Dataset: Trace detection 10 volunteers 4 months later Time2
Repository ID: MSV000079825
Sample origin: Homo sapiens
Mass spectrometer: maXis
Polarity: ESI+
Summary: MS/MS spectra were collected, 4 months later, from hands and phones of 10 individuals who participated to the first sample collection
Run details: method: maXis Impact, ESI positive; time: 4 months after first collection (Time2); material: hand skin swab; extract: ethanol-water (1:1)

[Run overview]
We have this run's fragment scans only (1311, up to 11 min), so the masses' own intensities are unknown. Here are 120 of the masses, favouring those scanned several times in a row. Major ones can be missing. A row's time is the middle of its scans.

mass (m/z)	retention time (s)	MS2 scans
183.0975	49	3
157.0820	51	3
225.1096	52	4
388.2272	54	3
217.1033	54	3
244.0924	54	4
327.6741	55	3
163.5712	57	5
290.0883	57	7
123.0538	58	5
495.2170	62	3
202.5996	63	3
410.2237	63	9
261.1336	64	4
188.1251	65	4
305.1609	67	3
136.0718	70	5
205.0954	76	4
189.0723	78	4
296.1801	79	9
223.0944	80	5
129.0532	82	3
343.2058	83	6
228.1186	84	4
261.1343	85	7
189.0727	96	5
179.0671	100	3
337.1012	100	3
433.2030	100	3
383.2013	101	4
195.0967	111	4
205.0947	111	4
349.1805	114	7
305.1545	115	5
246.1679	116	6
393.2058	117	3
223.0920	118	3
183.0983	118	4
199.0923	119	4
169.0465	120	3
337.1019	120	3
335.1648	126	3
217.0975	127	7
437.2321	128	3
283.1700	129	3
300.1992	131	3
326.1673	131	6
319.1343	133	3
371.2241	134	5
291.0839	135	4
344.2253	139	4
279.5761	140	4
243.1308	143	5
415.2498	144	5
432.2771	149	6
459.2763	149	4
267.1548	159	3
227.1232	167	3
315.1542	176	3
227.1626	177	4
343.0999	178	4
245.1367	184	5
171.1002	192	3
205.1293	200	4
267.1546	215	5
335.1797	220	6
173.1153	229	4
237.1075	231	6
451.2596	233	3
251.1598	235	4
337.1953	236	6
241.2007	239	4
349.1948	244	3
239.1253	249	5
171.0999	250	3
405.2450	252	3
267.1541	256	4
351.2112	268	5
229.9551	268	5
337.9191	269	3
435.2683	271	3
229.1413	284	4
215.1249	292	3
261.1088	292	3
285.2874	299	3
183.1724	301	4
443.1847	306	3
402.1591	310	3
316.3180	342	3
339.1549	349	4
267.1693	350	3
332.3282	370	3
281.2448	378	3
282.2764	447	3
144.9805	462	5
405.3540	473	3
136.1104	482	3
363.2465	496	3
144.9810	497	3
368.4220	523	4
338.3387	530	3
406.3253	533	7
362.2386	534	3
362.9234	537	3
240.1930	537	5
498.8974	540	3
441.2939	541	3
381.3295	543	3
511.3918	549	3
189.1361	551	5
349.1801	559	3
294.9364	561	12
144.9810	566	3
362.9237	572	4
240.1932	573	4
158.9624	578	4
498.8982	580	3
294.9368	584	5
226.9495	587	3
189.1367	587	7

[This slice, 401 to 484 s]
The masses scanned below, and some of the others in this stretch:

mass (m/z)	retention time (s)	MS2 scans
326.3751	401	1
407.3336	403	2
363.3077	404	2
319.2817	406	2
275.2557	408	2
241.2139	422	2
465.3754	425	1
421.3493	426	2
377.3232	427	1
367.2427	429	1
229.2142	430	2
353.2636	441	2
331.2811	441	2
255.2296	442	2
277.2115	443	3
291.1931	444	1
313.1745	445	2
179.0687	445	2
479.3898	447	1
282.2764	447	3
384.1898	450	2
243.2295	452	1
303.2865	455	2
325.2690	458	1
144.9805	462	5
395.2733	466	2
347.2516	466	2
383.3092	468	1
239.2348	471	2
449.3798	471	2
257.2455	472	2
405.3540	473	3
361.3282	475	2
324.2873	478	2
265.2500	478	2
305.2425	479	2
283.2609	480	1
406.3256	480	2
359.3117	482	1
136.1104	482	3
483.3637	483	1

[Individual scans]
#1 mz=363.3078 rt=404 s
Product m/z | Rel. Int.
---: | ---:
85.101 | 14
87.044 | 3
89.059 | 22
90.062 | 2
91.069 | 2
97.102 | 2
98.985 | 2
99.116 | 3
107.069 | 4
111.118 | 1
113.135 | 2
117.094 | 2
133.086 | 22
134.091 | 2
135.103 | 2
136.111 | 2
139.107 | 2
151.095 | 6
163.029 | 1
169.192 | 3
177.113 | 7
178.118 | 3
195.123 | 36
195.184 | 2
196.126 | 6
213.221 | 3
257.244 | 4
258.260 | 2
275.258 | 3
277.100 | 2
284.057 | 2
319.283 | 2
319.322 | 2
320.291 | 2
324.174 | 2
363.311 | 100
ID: Tentatively 3,6,9,12-Tetraoxatetracosan-1-ol, CCCCCCCCCCCCOCCOCCOCCOCCO or a related isomer (C20H42O5, [M+H]+). Class: Organooxygen compounds.
Candidates for C20H42O5 [M+H]+, with the chance of each:
  3,6,9,12-Tetraoxatetracosan-1-ol, CCCCCCCCCCCCOCCOCCOCCOCCO (0.40)
  none of these (0.60)
Assigned peaks:
  363.311: precursor
  319.283: C18H39O4+ (C2H4O lost)
  275.258: C16H35O3+ (C4H8O2 lost)
  213.221: C14H29O+ (C6H14O4 lost)
  195.123: C8H19O5+ (C12H24 lost)
  151.095: C6H15O4+
  135.103: C6H15O3+
  111.118: C8H15+
  107.069: C4H11O3+
  99.116: C7H15+
  97.102: C7H13+
  87.044: C4H7O2+
  85.101: C6H13+

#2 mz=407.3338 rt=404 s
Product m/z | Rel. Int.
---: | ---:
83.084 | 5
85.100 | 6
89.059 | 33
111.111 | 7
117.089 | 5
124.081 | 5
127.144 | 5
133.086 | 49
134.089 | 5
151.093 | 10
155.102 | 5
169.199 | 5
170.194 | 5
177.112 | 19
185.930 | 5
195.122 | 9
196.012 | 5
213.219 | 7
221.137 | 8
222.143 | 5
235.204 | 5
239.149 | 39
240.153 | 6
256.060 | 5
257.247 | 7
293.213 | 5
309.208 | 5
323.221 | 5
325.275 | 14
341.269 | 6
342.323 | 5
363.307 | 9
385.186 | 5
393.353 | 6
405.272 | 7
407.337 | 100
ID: Tentatively Laureth-5, CCCCCCCCCCCCOCCOCCOCCOCCOCCO or a related isomer (C22H46O6, [M+H]+). Class: Organooxygen compounds.
Assigned peaks:
  407.337: precursor
  363.307: C20H43O5+ (C2H4O lost)
  341.269: C20H37O4+
  325.275: C20H37O3+
  257.247: C16H33O2+ (C6H14O4 lost)
  239.149: C10H23O6+ (C12H24 lost)
  213.219: C14H29O+ (C8H18O5 lost)
  195.122: C8H19O5+
  117.089: C6H13O2+
  85.100: C6H13+
  83.084: C6H11+

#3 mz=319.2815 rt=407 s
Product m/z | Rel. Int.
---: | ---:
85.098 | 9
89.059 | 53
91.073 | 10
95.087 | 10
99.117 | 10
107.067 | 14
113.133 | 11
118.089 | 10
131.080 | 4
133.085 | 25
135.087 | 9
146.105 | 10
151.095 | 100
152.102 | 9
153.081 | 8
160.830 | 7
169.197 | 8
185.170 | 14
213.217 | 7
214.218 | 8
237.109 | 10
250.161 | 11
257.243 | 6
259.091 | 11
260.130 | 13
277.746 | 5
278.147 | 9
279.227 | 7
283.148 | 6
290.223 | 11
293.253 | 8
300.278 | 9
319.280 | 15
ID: C18H39O4+; most likely C18H38O4 as [M+H]+. No structure assigned. This scan alone may not settle the call.
Candidates for C18H38O4 [M+H]+, with the chance of each:
  Triethylene Glycol Monododecyl Ether, CCCCCCCCCCCCOCCOCCOCCO (0.15)
  none of these (0.85)
Assigned peaks:
  319.280: precursor
  151.095: C6H15O4+ (C12H24 lost)
  113.133: C8H17+
  99.117: C7H15+
  95.087: C7H11+
  91.073: C4H11O2+

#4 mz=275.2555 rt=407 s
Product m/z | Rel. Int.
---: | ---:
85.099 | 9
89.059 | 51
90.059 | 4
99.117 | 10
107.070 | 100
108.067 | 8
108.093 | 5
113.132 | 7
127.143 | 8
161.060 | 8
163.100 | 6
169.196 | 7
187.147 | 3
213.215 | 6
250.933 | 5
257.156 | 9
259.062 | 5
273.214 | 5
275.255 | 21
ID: Likely 2-(2-dodecoxyethoxy)ethanol, CCCCCCCCCCCCOCCOCCO or a close isomer (C16H34O3, [M+H]+). Class: Organooxygen compounds.
Assigned peaks:
  275.255: precursor
  169.196: C12H25+ (C4H10O3 lost)
  113.132: C8H17+ (C8H18O3 lost)
  107.070: C4H11O3+ (C12H24 lost)
  99.117: C7H15+ (C9H20O3 lost)

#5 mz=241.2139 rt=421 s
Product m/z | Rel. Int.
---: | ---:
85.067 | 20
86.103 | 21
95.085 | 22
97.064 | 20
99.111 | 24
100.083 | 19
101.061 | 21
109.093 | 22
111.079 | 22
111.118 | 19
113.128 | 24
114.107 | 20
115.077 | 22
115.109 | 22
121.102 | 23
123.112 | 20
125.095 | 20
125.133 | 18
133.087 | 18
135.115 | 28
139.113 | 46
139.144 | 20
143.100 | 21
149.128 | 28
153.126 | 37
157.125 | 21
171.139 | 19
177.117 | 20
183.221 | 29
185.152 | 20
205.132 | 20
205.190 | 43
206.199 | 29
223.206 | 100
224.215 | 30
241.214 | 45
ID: Tentative composition C15H29O2+.

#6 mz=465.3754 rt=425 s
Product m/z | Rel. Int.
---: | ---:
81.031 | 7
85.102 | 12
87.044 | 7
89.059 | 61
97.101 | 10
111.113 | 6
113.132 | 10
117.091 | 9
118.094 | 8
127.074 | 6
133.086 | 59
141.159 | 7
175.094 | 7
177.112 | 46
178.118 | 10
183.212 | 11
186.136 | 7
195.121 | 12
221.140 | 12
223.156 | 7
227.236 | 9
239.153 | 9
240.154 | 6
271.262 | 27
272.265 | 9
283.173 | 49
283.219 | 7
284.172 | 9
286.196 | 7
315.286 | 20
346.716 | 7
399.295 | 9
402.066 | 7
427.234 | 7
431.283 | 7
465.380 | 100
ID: C25H53O7+; most likely C25H52O7 as [M+H]+. No structure assigned.
Candidates for C25H52O7 [M+H]+, with the chance of each:
  CCCCCCCCCCCCCOCCOCCOCCOCCOCCOCCO (0.34)
  CC(C)CCCCCCCCCCOCCOCCOCCOCCOCCOCCO (0.13)
  none of these (0.53)
Assigned peaks:
  465.380: precursor
  315.286: C19H39O3+ (C6H14O4 lost)
  283.173: C12H27O7+ (C13H26 lost)
  271.262: C17H35O2+ (C8H18O5 lost)
  227.236: C15H31O+
  223.156: C10H23O5+
  195.121: C8H19O5+
  183.212: C13H27+
  127.074: C7H11O2+
  117.091: C6H13O2+
  113.132: C8H17+
  97.101: C7H13+
  87.044: C4H7O2+
  85.102: C6H13+

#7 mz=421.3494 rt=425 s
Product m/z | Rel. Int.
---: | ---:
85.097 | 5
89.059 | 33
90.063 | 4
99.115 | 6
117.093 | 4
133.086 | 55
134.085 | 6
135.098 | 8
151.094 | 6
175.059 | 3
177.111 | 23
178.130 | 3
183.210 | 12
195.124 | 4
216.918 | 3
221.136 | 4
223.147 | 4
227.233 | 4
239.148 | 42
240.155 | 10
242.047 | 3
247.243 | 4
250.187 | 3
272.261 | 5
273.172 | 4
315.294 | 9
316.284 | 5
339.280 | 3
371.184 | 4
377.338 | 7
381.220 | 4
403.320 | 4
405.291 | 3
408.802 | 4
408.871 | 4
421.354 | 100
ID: The ion is C23H49O6+. Class: Organooxygen compounds. Possibly formed in the source.
Assigned peaks:
  421.354: precursor
  239.148: C10H23O6+ (C13H26 lost)
  195.124: C8H19O5+
  183.210: C13H27+
  99.115: C7H15+

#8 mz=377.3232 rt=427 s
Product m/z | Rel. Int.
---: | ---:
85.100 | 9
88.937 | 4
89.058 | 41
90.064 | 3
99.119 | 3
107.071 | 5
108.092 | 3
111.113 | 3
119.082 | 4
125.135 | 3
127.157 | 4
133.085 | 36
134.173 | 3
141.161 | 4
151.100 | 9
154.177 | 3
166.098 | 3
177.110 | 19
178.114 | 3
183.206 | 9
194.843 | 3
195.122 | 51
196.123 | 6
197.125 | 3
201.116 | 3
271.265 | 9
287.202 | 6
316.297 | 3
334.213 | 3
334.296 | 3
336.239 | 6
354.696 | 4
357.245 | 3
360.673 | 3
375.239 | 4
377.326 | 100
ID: C21H45O5+; most likely C21H44O5 as [M+H]+. No structure assigned. Class: Organooxygen compounds.
Candidates for C21H44O5 [M+H]+, with the chance of each:
  2-[2-[2-(2-tridecoxyethoxy)ethoxy]ethoxy]ethanol, CCCCCCCCCCCCCOCCOCCOCCOCCO (0.43)
  2-[2-[2-[2-(11-methyldodecoxy)ethoxy]ethoxy]ethoxy]ethanol, CC(C)CCCCCCCCCCOCCOCCOCCOCCO (0.05)
  none of these (0.52)
Assigned peaks:
  377.326: precursor
  271.265: C17H35O2+ (C4H10O3 lost)
  195.122: C8H19O5+ (C13H26 lost)
  107.071: C4H11O3+
  85.100: C6H13+

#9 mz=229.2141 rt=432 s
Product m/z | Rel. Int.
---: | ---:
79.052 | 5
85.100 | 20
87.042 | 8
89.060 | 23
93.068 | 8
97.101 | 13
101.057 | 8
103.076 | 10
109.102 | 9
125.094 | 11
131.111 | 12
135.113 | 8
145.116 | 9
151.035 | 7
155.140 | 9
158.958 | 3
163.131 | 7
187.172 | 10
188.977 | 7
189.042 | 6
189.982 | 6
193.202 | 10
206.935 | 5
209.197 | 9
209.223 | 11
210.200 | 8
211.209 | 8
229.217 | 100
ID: Tentative composition C14H29O2+.

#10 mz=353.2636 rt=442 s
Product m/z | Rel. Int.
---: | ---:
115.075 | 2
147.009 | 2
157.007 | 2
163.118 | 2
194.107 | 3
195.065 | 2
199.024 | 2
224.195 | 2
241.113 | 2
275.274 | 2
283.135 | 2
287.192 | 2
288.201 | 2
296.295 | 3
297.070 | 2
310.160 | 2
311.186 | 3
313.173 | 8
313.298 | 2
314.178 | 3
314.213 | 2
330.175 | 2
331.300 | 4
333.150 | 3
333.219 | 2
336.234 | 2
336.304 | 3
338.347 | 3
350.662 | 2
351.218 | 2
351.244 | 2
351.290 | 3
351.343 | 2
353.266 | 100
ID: Tentative composition C19H38NaO4+. This ion alone may not settle the call.

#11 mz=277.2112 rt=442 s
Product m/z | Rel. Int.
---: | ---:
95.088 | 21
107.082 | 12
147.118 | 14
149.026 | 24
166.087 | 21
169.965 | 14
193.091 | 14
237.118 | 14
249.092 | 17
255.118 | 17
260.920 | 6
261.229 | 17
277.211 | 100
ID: The ion is C16H30NaO2+. This ion alone may not settle the call. Some main peaks are unassigned, so the spectrum may be mixed.

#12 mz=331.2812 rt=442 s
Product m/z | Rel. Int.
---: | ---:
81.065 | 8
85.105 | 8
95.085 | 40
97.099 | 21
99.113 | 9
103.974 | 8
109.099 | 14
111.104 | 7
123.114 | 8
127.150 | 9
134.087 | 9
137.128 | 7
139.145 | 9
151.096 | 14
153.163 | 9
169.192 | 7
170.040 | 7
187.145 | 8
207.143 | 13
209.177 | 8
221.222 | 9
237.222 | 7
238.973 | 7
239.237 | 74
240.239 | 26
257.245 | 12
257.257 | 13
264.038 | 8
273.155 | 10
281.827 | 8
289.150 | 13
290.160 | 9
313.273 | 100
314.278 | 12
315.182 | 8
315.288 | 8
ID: The ion is C19H39O4+.
Assigned peaks:
  313.273: C19H37O3+ (H2O lost)
  257.245: C16H33O2+ (C3H6O2 lost)
  239.237: C16H31O+ (C3H8O3 lost)
  237.222: C16H29O+
  153.163: C11H21+ (C8H18O4 lost)
  151.096: C6H15O4+ (C13H24 lost)
  109.099: C8H13+
  95.085: C7H11+

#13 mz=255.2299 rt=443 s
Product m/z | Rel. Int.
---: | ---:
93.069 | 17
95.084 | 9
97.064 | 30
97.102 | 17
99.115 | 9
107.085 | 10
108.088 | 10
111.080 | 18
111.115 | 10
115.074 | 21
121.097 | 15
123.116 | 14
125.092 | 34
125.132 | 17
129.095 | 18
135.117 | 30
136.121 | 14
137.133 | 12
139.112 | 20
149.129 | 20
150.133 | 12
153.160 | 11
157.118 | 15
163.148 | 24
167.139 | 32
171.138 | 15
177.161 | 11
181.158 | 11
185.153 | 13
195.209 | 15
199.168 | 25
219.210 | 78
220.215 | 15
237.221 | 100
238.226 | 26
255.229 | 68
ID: The ion is C16H31O2+.
Assigned peaks:
  255.229: precursor
  237.221: C16H29O+ (H2O lost)
  219.210: C16H27+ (2 H2O lost)
  199.168: C12H23O2+ (C4H8 lost)
  195.209: C14H27+ (C2H4O2 lost)
  185.153: C11H21O2+ (C5H10 lost)
  181.158: C12H21O+ (C4H10O lost)
  171.138: C10H19O2+ (C6H12 lost)
  139.112: C9H15O+ (C7H16O lost)
  137.133: C10H17+ (C6H14O2 lost)
  135.117: C10H15+
  125.132: C9H17+ (C7H14O2 lost)
  123.116: C9H15+ (C7H16O2 lost)
  115.074: C6H11O2+ (C10H20 lost)
  111.115: C8H15+ (C8H16O2 lost)
  111.080: C7H11O+ (C9H20O lost)
  107.085: C8H11+
  97.102: C7H13+ (C9H18O2 lost)
  97.064: C6H9O+ (C10H22O lost)
  95.084: C7H11+ (C9H20O2 lost)
  93.069: C7H9+

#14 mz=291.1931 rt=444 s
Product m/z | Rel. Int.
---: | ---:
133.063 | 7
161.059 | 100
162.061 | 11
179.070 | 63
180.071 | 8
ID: Best structure, with high confidence: Octinoxate, CCCCC(CC)COC(=O)C=Cc1ccc(OC)cc1 (C18H26O3, [M+H]+). Class: Cinnamic acids and derivatives.
Candidates for C18H26O3 [M+H]+, with the chance of each:
  Octinoxate, CCCCC(CC)COC(=O)C=Cc1ccc(OC)cc1 (0.99)
  none of these (0.01)
Assigned peaks:
  179.070: C10H11O3+ (piece *OC(=O)C=Cc1ccc(OC)cc1)
  161.059: C10H9O2+ (piece *C(=O)C=Cc1ccc(OC)cc1)
  133.063: C9H9O+ (piece *C=Cc1ccc(OC)cc1)

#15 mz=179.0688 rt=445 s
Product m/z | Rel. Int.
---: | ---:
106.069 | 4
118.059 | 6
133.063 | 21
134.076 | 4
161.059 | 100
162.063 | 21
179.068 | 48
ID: The ion is C10H11O3+. Class: Cinnamic acids and derivatives. Possibly formed in the source.
Assigned peaks:
  179.068: precursor
  161.059: C10H9O2+ (H2O lost)
  133.063: C9H9O+ (CH2O2 lost)

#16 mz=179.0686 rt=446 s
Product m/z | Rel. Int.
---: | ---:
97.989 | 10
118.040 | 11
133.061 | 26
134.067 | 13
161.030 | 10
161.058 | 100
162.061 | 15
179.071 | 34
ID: The ion is C10H11O3+. Class: Cinnamic acids and derivatives. Possibly formed in the source.
Assigned peaks:
  179.071: precursor
  161.058: C10H9O2+ (H2O lost)

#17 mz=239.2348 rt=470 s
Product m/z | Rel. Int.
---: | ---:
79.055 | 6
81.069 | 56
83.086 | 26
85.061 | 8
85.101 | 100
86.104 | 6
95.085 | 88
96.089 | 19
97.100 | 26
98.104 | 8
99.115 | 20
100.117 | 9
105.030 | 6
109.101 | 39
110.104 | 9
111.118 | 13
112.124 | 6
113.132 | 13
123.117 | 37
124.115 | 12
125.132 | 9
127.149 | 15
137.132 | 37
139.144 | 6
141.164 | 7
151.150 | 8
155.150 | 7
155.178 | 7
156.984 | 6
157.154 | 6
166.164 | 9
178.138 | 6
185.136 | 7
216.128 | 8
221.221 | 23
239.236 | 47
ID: The ion is C16H31O+. Class: Fatty Acyls.
Assigned peaks:
  239.236: precursor
  155.178: C11H23+ (C5H8O lost)
  141.164: C10H21+ (C6H10O lost)
  137.132: C10H17+ (C6H14O lost)
  127.149: C9H19+ (C7H12O lost)
  125.132: C9H17+ (C7H14O lost)
  123.117: C9H15+ (C7H16O lost)
  113.132: C8H17+ (C8H14O lost)
  111.118: C8H15+ (C8H16O lost)
  109.101: C8H13+ (C8H18O lost)
  99.115: C7H15+ (C9H16O lost)
  97.100: C7H13+ (C9H18O lost)
  95.085: C7H11+ (C9H20O lost)
  85.101: C6H13+ (C10H18O lost)
  83.086: C6H11+ (C10H20O lost)
  81.069: C6H9+ (C10H22O lost)
  79.055: C6H7+

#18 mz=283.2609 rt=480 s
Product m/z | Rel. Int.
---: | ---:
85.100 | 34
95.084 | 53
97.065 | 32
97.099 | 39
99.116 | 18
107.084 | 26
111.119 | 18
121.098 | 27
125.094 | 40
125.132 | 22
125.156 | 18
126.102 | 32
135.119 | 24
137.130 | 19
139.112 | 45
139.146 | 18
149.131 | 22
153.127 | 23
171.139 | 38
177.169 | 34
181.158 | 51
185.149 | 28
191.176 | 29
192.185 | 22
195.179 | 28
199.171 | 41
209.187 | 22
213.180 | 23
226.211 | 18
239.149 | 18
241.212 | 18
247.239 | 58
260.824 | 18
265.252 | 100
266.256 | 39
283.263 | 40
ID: The ion is C18H35O2+.
Assigned peaks:
  283.263: precursor
  265.252: C18H33O+ (H2O lost)
  247.239: C18H31+ (2 H2O lost)
  199.171: C12H23O2+ (C6H12 lost)
  181.158: C12H21O+ (C6H14O lost)
  171.139: C10H19O2+ (C8H16 lost)
  153.127: C10H17O+ (C8H18O lost)
  149.131: C11H17+
  139.146: C10H19+ (C8H16O2 lost)
  139.112: C9H15O+ (C9H20O lost)
  135.119: C10H15+
  125.132: C9H17+ (C9H18O2 lost)
  107.084: C8H11+
  99.116: C7H15+ (C11H20O2 lost)
  97.065: C6H9O+ (C12H26O lost)
  95.084: C7H11+ (C11H24O2 lost)
  85.100: C6H13+ (C12H22O2 lost)

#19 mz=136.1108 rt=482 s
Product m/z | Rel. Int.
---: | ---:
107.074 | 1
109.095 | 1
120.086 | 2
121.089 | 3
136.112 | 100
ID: The ion is C9H14N+.

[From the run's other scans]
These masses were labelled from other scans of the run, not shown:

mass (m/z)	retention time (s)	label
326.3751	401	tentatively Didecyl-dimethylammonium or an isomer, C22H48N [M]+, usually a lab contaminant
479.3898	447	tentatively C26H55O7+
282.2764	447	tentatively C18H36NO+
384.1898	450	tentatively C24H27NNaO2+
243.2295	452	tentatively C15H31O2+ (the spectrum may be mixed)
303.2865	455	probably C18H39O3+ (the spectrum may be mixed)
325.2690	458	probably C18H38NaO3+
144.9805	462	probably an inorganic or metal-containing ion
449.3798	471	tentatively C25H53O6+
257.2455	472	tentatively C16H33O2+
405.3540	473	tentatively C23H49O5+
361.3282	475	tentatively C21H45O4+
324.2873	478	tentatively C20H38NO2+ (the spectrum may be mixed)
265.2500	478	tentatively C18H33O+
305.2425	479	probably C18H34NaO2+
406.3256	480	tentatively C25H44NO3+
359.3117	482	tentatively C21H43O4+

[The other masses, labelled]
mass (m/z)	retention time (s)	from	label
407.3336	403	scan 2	tentatively Laureth-5 or an isomer, C22H46O6 [M+H]+, usually a lab contaminant
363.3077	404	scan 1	tentatively 3,6,9,12-Tetraoxatetracosan-1-ol or an isomer, C20H42O5 [M+H]+, usually a lab contaminant
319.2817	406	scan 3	probably C18H38O4 [M+H]+
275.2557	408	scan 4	likely 2-(2-dodecoxyethoxy)ethanol or an isomer, C16H34O3 [M+H]+, usually a lab contaminant
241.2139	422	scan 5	tentatively C15H29O2+
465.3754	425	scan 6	probably C25H52O7 [M+H]+, in a PEG-type series, so probably a contaminant
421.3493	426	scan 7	C23H49O6+, in a PEG-type series, so probably a contaminant
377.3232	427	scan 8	probably C21H44O5 [M+H]+, in a PEG-type series, so probably a contaminant
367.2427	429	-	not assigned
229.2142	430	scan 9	tentatively C14H29O2+
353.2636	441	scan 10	tentatively C19H38NaO4+
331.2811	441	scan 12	C19H39O4+
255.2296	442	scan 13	C16H31O2+
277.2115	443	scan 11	probably C16H30NaO2+ (the spectrum may be mixed)
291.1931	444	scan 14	Octinoxate, C18H26O3 [M+H]+, usually a lab contaminant
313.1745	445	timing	probably [M+Na]+ of the molecule that gives 291.1931 (Octinoxate), usually a lab contaminant
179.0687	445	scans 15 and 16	C10H11O3+
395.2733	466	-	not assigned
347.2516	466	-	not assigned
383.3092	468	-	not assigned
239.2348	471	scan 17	C16H31O+
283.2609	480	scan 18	C18H35O2+
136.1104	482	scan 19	C9H14N+
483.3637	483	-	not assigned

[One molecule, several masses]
- At 444 s, 2 masses probably come from one molecule, Octinoxate (C18H26O3), usually a lab contaminant: 291.1931 [M+H]+ and 313.1745 [M+Na]+.